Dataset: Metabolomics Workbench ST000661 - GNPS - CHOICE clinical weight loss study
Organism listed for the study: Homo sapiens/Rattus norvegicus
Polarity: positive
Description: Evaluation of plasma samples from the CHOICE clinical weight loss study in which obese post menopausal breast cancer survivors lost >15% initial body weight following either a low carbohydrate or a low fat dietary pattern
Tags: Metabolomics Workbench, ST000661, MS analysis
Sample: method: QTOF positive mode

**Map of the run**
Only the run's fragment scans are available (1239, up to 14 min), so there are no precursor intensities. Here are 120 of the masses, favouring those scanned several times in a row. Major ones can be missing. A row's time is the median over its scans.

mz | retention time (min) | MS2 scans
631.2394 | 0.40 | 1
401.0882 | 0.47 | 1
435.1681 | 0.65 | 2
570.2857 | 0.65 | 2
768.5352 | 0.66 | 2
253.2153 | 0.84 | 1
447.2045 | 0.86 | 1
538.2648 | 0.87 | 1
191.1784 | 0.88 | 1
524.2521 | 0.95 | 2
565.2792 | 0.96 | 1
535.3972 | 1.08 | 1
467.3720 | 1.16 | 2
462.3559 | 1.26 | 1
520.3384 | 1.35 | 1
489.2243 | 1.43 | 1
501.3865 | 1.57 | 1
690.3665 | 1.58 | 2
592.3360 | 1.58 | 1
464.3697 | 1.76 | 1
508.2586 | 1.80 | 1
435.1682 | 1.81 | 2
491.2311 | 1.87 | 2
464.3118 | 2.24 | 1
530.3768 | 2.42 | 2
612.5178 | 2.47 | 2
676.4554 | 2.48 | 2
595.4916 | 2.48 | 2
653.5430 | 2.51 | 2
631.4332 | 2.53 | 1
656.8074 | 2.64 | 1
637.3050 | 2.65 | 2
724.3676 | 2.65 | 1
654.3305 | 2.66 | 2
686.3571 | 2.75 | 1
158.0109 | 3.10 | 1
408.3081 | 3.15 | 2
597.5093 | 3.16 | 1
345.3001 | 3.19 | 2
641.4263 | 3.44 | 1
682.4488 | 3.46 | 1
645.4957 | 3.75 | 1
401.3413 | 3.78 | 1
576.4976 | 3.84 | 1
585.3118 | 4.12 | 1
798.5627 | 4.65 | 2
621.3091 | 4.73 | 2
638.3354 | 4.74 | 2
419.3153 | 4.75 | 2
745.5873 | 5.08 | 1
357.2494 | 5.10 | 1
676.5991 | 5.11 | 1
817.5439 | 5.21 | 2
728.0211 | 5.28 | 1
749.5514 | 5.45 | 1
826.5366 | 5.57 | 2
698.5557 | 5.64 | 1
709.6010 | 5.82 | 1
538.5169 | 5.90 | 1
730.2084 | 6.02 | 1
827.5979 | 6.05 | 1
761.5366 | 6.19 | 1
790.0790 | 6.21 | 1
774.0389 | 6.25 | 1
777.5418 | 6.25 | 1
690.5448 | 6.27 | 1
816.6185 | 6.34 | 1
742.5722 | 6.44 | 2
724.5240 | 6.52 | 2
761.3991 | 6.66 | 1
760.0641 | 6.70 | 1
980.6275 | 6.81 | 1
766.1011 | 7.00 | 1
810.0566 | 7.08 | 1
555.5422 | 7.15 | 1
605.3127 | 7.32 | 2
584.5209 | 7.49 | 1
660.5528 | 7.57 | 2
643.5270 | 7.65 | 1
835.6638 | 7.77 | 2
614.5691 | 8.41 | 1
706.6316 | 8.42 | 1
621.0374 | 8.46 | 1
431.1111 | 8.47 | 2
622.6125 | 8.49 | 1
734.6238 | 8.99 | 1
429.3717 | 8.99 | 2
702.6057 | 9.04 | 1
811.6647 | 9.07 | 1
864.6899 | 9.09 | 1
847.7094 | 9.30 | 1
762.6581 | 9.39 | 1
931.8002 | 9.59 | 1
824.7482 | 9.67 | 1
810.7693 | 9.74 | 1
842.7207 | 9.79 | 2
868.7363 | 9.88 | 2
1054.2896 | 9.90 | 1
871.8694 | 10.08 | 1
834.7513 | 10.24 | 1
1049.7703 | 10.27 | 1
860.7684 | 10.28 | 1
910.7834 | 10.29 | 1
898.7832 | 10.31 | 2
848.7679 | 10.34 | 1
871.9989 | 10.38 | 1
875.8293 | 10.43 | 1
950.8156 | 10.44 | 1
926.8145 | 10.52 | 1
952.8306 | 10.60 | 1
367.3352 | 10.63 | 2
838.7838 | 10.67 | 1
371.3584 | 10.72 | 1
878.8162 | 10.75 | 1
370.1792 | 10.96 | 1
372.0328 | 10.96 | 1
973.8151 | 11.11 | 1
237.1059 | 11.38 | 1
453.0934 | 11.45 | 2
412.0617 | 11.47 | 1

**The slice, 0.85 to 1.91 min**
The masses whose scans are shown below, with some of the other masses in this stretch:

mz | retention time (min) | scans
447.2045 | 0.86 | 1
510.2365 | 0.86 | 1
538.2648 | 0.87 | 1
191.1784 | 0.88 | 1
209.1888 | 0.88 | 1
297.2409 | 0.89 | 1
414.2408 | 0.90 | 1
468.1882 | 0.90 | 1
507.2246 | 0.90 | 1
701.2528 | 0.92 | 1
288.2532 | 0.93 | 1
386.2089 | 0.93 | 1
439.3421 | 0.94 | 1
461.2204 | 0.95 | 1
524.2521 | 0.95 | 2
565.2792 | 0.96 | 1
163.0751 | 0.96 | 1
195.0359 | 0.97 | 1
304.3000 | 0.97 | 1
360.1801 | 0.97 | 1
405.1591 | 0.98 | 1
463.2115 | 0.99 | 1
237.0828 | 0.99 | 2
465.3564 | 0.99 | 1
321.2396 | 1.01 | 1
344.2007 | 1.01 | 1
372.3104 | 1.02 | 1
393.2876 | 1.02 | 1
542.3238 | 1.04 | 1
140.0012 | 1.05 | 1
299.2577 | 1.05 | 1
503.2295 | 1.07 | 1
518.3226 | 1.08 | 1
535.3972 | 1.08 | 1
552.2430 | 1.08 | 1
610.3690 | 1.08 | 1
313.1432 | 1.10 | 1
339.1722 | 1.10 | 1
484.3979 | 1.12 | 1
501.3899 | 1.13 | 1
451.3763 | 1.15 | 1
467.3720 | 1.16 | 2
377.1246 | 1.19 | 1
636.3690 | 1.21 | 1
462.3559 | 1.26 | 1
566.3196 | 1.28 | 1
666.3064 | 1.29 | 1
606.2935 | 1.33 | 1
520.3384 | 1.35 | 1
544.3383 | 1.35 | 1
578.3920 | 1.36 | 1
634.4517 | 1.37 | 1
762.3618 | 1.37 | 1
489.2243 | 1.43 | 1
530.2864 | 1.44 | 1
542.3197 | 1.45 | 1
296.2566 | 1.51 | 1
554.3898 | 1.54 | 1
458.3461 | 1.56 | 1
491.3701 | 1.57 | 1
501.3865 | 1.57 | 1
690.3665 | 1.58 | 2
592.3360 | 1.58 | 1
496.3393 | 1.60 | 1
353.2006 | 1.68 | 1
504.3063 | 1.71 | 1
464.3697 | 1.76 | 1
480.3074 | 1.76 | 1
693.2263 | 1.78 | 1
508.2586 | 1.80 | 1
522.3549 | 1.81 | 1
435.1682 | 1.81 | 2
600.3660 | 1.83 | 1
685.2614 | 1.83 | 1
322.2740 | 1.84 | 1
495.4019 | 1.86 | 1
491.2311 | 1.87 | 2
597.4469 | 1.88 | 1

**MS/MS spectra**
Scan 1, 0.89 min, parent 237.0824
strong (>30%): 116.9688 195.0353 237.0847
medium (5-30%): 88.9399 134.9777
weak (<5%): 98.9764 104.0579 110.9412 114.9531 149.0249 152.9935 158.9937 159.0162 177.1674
Likely inorganic or metal-containing ion. Confidence 0.93.

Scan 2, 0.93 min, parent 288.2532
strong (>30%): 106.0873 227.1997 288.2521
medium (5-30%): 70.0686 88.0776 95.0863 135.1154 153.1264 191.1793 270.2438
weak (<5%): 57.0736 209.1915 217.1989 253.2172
Composition C16H34NO3+; not identified further. A better scan would help confirm this. Confidence 0.91.
Fragment ions: 288.2521 C16H34NO3+ (precursor); 270.2438 C16H32NO2+ (loss of H2O); 253.2172 C16H29O2+ (loss of H2O + NH3); 227.1997 C14H27O2+ (loss of C2H7NO); 191.1793 C14H23+; 95.0863 C7H11+

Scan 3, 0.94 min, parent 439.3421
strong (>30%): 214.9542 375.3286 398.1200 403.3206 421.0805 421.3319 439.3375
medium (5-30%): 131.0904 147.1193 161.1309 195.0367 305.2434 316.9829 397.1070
Losses from the precursor: H2O to 421.3319, CH2O2 + H2O to 375.3286.

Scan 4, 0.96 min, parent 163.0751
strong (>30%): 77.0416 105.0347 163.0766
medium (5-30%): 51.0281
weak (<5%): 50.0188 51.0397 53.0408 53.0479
Composition C10H11O2+; not identified further. A better scan would help confirm this.

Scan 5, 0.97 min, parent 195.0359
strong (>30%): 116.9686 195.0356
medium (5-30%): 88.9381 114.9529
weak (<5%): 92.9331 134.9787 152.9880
Likely inorganic or metal-containing ion. Confidence 0.80.

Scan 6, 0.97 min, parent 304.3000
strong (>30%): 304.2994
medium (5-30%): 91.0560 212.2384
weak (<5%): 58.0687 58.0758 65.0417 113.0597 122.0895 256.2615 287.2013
Composition C21H38N+; not identified further. A better scan would help confirm this.

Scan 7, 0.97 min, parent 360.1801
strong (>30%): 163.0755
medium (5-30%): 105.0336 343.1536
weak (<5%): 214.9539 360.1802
Tentatively Di(propylene glycol) dibenzoate, CC(COCC(C)OC(=O)c1ccccc1)OC(=O)c1ccccc1 or a related isomer (C20H22O5, [M+NH4]+). Confidence 0.64.
Fragment ions: 360.1802 C20H26NO5+ (precursor); 343.1536 C20H23O5+ (loss of NH3); 163.0755 C10H11O2+; 105.0336 C7H5O+
Structure candidates for C20H22O5 [M+NH4]+, most likely first: Di(propylene glycol) dibenzoate, CC(COCC(C)OC(=O)c1ccccc1)OC(=O)c1ccccc1 (0.29); 2-(2-benzoyloxypropoxy)propyl benzoate, CC(COC(=O)c1ccccc1)OCC(C)OC(=O)c1ccccc1 (0.10); 2-(1-benzoyloxypropan-2-yloxy)propyl benzoate, CC(COC(=O)c1ccccc1)OC(C)COC(=O)c1ccccc1 (0.08); 3-(3-benzoyloxypropoxy)propyl benzoate, O=C(OCCCOCCCOC(=O)c1ccccc1)c1ccccc1 (0.07); none of these (0.46)

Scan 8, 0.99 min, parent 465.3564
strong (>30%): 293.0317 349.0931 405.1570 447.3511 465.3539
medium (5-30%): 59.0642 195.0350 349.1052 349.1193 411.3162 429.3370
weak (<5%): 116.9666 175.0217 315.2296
Best ion formula, uncertain: C28H49O5+. A better scan would help confirm this. Much of the strong signal is not assigned to this ion.

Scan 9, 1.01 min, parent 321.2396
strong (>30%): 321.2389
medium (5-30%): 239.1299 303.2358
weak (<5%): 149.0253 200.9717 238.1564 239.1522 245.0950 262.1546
Best ion formula, uncertain: C18H34NaO3+. This ion alone may not settle the call.

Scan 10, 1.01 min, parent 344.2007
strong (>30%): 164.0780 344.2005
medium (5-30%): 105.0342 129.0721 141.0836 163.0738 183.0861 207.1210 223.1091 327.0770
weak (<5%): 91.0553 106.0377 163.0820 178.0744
Best ion formula, uncertain: C24H26NO+.

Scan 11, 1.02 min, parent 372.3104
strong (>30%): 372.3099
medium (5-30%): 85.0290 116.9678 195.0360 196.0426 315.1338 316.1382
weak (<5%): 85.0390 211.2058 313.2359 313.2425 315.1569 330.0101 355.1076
Composition C21H42NO4+; not identified further.

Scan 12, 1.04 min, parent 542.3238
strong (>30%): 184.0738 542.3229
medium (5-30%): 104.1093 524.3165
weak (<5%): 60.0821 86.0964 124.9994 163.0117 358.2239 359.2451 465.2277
Probably LPC 20:5, C28H48NO7P, as [M+H]+. Confidence 0.81.
Fragment ions: 542.3229 C28H49NO7P+ (precursor); 524.3165 C28H47NO6P+ (loss of H2O); 184.0738 C5H15NO4P+

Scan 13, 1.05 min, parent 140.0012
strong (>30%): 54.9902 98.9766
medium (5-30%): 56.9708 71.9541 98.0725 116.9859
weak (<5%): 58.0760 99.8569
Likely inorganic or metal-containing ion. Confidence 0.80.

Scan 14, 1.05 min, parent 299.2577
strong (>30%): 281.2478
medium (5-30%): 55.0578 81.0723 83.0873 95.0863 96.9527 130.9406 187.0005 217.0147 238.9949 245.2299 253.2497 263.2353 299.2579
Composition C18H35O3+; not identified further. A better scan would help confirm this. Confidence 0.97.
Fragment ions: 299.2579 C18H35O3+ (precursor); 281.2478 C18H33O2+ (loss of H2O); 95.0863 C7H11+
Structure candidates for C18H34O3 [M+H]+, most likely first: 10-Oxooctadecanoic acid, CCCCCCCCC(=O)CCCCCCCCC(=O)O (0.17); 12-Oxooctadecanoic acid, CCCCCCC(=O)CCCCCCCCCCC(=O)O (0.09); 9-Oxooctadecanoic acid, CCCCCCCCCC(=O)CCCCCCCC(=O)O (0.04); 11-Oxooctadecanoic acid, CCCCCCCC(=O)CCCCCCCCCC(=O)O (0.03); none of these (0.67)

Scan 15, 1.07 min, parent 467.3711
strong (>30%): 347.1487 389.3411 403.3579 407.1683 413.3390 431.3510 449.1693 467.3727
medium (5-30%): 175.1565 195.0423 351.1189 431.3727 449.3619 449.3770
Losses from the precursor: H2O to 449.3619, 2 H2O to 431.3510, CH2O2 + H2O to 403.3579.

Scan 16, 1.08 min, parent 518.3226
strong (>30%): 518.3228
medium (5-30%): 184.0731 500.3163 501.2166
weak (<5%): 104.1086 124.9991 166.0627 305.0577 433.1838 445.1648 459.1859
Fragments are those of a lysophosphatidylcholine. Mass fits LPC 18:3, C26H48NO7P, as [M+H]+. Double-bond position and branching are not determined.
Fragment ions: 518.3228 C26H49NO7P+ (precursor); 500.3163 C26H47NO6P+ (loss of H2O); 184.0731 C5H15NO4P+; 166.0627 C5H13NO3P+; 124.9991 C2H6O4P+

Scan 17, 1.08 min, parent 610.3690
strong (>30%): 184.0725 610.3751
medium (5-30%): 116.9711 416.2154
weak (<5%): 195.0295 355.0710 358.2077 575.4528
Best ion formula, uncertain: C29H57NO10P+. Confidence 0.64.
Fragment ions: 610.3751 C29H57NO10P+ (precursor); 195.0295 C9H7O5+

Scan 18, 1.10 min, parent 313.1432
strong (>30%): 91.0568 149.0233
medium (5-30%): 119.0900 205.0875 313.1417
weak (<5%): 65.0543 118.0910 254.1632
Likely Benzyl butyl phthalate, CCCCOC(=O)c1ccccc1C(=O)OCc1ccccc1 or a close isomer (C19H20O4, [M+H]+). A better scan would help confirm this. Confidence 0.80.
Fragment ions: 313.1417 C19H21O4+ (precursor); 149.0233 C8H5O3+

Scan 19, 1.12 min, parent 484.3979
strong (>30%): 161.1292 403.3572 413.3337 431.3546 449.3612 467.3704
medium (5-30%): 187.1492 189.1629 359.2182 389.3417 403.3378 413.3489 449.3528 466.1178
C28H54NO5+; most likely C28H50O5 as [M+NH4]+. No structure assigned. A better scan would help confirm this. Confidence 0.85.
Fragment ions: 449.3612 C28H49O4+ (loss of H2O + NH3); 431.3546 C28H47O3+ (loss of 2 H2O + NH3); 403.3572 C27H47O2+; 389.3417 C26H45O2+; 187.1492 C14H19+

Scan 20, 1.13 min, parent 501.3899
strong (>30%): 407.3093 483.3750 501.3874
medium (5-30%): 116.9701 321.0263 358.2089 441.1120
Best ion formula, uncertain: C32H53O4+. A better scan would help confirm this.

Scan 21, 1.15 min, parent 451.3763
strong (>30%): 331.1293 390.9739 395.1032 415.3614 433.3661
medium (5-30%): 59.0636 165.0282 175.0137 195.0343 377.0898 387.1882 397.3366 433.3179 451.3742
Best ion formula, uncertain: C28H51O4+. Much of the strong signal is not assigned to this ion.

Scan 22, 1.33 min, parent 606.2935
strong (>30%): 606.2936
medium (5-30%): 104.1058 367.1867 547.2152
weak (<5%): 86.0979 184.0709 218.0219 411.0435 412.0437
Best ion formula, uncertain: C30H50KNO7P+. This ion alone may not settle the call.

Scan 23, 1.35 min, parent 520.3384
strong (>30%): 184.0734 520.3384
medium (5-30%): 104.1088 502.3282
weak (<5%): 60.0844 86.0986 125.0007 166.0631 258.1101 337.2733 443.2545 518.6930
Composition C26H51NO7P+; not identified further. Confidence 1.00.
Fragment ions: 520.3384 C26H51NO7P+ (precursor); 502.3282 C26H49NO6P+ (loss of H2O); 184.0734 C5H15NO4P+; 125.0007 C2H6O4P+

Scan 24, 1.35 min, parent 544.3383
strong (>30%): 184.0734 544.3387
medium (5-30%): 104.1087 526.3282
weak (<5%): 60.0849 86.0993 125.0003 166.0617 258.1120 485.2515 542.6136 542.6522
Composition C28H51NO7P+; not identified further. Confidence 1.00. Likely class: Glycerophospholipids.
Fragment ions: 544.3387 C28H51NO7P+ (precursor); 526.3282 C28H49NO6P+ (loss of H2O); 184.0734 C5H15NO4P+; 125.0003 C2H6O4P+

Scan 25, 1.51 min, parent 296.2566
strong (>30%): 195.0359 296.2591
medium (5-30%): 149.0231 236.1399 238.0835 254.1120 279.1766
Best ion formula, uncertain: C18H34NO2+. A better scan would help confirm this.

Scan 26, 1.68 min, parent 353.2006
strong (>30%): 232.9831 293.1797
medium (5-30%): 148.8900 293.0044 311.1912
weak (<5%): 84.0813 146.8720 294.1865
Losses from the precursor: C2H2O to 311.1912, C2H4O2 to 293.1797.

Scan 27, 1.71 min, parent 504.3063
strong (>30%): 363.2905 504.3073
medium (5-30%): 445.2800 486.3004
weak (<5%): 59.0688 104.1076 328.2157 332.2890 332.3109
Fragments are those of a lysophosphatidylethanolamine. Mass fits LPE 20:3, C25H46NO7P, as [M+H]+.
Fragment ions: 504.3073 C25H47NO7P+ (precursor); 486.3004 C25H45NO6P+ (loss of H2O); 363.2905 C23H39O3+

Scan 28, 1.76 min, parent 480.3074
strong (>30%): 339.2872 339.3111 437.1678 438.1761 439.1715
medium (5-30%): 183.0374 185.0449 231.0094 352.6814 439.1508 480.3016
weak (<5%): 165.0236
Level 3: LPE 18:1 | C23H46NO7P | [M+H]+. The chain is known only by its carbons and double bonds.

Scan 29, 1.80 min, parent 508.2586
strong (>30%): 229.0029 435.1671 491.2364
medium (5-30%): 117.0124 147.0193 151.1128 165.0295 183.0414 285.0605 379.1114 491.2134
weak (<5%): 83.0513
Best ion formula, uncertain: C23H44NO7P2+.

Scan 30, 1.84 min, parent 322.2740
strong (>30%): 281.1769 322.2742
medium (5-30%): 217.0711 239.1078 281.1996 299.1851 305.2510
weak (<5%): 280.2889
Composition C20H36NO2+; not identified further. A better scan would help confirm this.

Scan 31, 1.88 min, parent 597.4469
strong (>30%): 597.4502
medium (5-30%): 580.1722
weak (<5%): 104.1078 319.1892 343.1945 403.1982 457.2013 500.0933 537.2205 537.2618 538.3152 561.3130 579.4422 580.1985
Best ion formula, uncertain: C36H62NaO5+. This ion alone may not settle the call.

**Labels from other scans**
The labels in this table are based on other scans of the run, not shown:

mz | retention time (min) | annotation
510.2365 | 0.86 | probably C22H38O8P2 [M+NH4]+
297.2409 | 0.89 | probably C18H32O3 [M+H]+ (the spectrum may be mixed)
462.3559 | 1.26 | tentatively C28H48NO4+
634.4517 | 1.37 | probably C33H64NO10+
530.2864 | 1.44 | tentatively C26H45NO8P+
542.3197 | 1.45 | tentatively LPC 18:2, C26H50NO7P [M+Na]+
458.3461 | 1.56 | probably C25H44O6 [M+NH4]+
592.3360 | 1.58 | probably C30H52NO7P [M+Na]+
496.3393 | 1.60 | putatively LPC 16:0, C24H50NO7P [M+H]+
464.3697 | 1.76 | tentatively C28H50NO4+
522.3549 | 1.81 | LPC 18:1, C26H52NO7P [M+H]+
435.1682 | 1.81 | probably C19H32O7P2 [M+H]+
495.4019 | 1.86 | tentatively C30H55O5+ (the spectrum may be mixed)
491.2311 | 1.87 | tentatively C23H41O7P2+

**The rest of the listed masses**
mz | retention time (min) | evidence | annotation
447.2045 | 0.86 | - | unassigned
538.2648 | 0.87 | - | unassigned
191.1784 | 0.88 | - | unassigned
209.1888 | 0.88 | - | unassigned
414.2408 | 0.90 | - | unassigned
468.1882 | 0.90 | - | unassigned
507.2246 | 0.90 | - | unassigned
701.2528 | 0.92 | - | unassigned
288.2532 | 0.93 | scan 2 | probably C16H34NO3+
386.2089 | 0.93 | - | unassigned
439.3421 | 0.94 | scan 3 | unassigned
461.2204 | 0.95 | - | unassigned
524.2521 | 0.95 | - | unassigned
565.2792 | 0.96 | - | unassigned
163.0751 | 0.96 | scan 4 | probably C10H11O2+
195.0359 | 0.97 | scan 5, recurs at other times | probably an inorganic or metal-containing ion (perhaps background, or a peak's tail)
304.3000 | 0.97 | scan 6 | probably C21H38N+
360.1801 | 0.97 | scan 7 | tentatively Di(propylene glycol) dibenzoate or an isomer, C20H22O5 [M+NH4]+, usually a lab contaminant
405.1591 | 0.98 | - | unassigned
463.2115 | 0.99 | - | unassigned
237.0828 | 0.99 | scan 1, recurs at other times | probably an inorganic or metal-containing ion (perhaps background, or a peak's tail)
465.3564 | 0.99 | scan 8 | tentatively C28H49O5+ (the spectrum may be mixed)
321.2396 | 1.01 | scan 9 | tentatively C18H34NaO3+
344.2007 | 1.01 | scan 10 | tentatively C24H26NO+
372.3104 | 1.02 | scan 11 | probably C21H42NO4+
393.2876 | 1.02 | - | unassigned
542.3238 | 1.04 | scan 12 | likely LPC 20:5, C28H48NO7P [M+H]+
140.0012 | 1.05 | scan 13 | probably an inorganic or metal-containing ion
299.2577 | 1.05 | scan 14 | probably C18H35O3+
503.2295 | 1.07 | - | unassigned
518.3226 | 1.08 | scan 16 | LPC 18:3, C26H48NO7P [M+H]+
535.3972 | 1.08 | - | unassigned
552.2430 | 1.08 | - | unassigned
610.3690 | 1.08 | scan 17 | tentatively C29H57NO10P+
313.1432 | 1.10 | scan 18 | likely Benzyl butyl phthalate or an isomer, C19H20O4 [M+H]+, usually a lab contaminant
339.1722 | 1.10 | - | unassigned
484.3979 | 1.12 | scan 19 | probably C28H50O5 [M+NH4]+
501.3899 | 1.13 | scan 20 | tentatively C32H53O4+
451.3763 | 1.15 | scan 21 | tentatively C28H51O4+ (the spectrum may be mixed)
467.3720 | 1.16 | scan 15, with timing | probably [M+H]+ of the molecule that gives 484.3979 (C28H50O5)
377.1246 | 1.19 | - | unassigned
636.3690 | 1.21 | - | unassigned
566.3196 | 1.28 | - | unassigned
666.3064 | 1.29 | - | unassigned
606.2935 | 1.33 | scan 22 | tentatively C30H50KNO7P+
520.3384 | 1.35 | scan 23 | C26H51NO7P+
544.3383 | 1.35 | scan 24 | C28H51NO7P+
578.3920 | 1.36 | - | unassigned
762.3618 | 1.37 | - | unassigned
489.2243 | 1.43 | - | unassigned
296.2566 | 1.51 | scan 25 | tentatively C18H34NO2+
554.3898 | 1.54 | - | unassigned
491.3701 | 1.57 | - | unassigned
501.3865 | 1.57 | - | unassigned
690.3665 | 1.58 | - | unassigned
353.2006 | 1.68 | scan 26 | unassigned
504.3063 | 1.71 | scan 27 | LPE 20:3, C25H46NO7P [M+H]+
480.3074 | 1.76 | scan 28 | LPE 18:1, C23H46NO7P [M+H]+
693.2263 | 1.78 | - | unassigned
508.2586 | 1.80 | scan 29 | tentatively C23H44NO7P2+
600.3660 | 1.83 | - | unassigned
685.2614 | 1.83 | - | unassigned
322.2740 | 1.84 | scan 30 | probably C20H36NO2+
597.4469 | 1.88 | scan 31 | tentatively C36H62NaO5+

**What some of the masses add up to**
- At 1.12 min, 2 masses probably come from one molecule, C28H50O5: 484.3979 [M+NH4]+ and 467.3720 [M+H]+.